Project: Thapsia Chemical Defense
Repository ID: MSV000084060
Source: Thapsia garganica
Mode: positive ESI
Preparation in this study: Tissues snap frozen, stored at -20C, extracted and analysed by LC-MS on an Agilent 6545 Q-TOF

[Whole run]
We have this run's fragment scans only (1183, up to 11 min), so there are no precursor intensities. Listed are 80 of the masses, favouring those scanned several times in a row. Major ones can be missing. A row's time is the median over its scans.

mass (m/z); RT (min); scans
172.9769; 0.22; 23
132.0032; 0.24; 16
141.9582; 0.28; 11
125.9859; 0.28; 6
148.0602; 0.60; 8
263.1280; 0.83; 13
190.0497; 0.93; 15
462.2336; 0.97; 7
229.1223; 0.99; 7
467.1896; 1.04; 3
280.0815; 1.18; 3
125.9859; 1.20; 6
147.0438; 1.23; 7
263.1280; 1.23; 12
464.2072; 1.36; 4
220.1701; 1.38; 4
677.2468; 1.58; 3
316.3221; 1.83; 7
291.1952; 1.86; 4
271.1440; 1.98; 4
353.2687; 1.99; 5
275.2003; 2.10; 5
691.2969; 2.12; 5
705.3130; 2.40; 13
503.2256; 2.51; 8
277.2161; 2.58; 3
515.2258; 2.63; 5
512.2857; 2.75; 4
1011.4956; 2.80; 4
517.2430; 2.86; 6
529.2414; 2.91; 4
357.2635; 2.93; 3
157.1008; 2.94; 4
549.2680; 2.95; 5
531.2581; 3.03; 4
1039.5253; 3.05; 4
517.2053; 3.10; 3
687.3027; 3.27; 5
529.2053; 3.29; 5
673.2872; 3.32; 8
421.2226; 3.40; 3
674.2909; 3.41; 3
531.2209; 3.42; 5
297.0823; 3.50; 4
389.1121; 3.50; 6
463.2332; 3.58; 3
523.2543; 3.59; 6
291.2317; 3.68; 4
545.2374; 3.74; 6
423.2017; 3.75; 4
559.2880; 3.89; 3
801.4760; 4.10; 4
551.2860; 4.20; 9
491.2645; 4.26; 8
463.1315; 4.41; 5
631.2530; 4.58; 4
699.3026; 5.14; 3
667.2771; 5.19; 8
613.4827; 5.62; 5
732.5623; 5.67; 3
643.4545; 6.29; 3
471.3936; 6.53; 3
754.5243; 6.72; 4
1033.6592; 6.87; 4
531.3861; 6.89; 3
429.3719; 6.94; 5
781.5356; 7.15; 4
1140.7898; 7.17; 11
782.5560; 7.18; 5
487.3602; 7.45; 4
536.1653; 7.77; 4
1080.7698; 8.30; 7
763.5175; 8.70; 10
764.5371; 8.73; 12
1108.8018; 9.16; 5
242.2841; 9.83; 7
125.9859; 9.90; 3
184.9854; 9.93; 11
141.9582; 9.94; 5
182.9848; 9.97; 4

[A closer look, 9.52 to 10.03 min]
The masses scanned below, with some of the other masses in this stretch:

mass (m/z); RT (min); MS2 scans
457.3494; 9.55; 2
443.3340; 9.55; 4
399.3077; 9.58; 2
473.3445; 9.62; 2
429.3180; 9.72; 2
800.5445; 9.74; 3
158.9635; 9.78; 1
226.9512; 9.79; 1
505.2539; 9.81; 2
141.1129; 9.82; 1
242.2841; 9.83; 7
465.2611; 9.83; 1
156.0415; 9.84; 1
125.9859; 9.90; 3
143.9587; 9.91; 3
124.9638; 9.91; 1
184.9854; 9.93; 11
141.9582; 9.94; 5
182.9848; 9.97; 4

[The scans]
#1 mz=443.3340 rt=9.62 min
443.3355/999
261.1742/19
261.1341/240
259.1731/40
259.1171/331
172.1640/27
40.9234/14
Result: Best ion formula, uncertain: C23H48NaO6+. A better scan would help confirm this.

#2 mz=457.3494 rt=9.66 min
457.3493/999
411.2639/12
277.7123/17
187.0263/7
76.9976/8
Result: Best ion formula, uncertain: C24H50NaO6+. A better scan would help confirm this.

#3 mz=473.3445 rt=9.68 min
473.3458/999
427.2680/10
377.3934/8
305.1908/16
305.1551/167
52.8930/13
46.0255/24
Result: [M+Na]+ of C24H50O7; probably Hexaethylene glycol monododecyl ether, CCCCCCCCCCCCOCCOCCOCCOCCOCCOCCO or a near isomer. Likely class: Organooxygen compounds.
Peaks:
- 473.3458 = precursor
- 305.1551 = C12H26NaO7+

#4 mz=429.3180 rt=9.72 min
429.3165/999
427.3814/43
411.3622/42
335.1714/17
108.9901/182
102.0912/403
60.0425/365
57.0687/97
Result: Best ion formula, uncertain: C22H46NaO6+. A better scan would help confirm this.

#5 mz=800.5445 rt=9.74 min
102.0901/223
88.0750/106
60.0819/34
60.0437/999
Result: Small ions: 88.0750 C4H10NO+, 60.0437 C2H6NO+. No confident formula. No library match.

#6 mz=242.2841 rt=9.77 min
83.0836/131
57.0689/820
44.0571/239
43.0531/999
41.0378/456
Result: Ion formula C16H36N+; adduct and structure open.
Peaks:
- 57.0689 = C4H9+
- 43.0531 = C3H7+
- 41.0378 = C3H5+

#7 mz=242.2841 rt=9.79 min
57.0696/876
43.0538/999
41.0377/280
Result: Ion formula C16H36N+; adduct and structure open. Likely class: Organonitrogen compounds.
Peaks:
- 57.0696 = C4H9+
- 43.0538 = C3H7+
- 41.0377 = C3H5+

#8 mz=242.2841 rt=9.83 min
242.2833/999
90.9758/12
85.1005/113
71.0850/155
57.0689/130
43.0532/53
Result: Ion formula C16H36N+; adduct and structure open.
Peaks:
- 242.2833 = precursor
- 85.1005 = C6H13+
- 71.0850 = C5H11+
- 57.0689 = C4H9+
- 43.0532 = C3H7+

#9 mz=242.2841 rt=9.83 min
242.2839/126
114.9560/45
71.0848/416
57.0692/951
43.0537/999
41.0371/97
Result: Ion formula C16H36N+; adduct and structure open. Likely class: Organonitrogen compounds.
Peaks:
- 242.2839 = precursor
- 71.0848 = C5H11+
- 57.0692 = C4H9+
- 43.0537 = C3H7+

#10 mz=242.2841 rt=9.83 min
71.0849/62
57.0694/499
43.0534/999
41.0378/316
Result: Ion formula C16H36N+; adduct and structure open.
Peaks:
- 71.0849 = C5H11+
- 57.0694 = C4H9+
- 43.0534 = C3H7+
- 41.0378 = C3H5+

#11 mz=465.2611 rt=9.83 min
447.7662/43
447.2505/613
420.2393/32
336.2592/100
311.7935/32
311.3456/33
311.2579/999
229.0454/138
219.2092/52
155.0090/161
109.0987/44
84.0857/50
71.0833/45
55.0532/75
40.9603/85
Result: Neutral losses: H2O to 447.2505. Small ions: 55.0532 C4H7+. Ranked ion formulas (unconfirmed): C27H38NaO5+ 0.33; C24H37N2O7+ 0.19. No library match.

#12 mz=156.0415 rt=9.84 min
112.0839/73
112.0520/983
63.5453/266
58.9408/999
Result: Likely formula C3H10NO4P ([M+H]+, ion C3H11NO4P+). Much of the strong signal is not assigned to this ion.

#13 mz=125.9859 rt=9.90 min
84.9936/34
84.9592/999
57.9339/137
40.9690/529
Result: Reads as inorganic or metal-containing ion. A better scan would help confirm this.

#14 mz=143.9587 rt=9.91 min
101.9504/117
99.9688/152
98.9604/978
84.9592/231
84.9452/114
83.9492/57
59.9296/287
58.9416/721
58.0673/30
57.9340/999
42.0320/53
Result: Reads as inorganic or metal-containing ion.

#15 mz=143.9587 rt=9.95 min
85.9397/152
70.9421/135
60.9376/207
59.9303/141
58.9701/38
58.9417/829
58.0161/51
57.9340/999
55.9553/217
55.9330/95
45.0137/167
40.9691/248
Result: Reads as inorganic or metal-containing ion.

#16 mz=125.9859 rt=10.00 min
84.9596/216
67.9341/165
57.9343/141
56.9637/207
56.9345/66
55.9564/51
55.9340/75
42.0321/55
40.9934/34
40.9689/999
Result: Reads as inorganic or metal-containing ion.

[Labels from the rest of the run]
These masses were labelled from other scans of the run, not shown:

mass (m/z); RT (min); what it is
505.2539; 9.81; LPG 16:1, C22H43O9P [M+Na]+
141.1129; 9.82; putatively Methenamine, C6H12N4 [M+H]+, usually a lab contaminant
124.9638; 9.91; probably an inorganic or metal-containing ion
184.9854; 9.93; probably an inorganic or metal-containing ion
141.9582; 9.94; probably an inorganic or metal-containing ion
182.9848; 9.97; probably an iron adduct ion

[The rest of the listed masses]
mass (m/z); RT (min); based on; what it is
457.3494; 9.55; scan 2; tentatively C24H50NaO6+
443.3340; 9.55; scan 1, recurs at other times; tentatively C23H48NaO6+ (perhaps background, or a peak's tail)
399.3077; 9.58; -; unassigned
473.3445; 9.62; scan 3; likely Hexaethylene glycol monododecyl ether or an isomer, C24H50O7 [M+Na]+, usually a lab contaminant
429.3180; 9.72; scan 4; tentatively C22H46NaO6+
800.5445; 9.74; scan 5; unassigned
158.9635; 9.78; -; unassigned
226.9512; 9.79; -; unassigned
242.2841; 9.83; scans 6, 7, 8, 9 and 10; C16H36N+
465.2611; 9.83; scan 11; unassigned
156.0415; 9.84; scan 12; probably C3H10NO4P [M+H]+ (the spectrum may be mixed)
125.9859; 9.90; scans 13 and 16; probably an inorganic or metal-containing ion
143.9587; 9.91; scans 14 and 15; probably an inorganic or metal-containing ion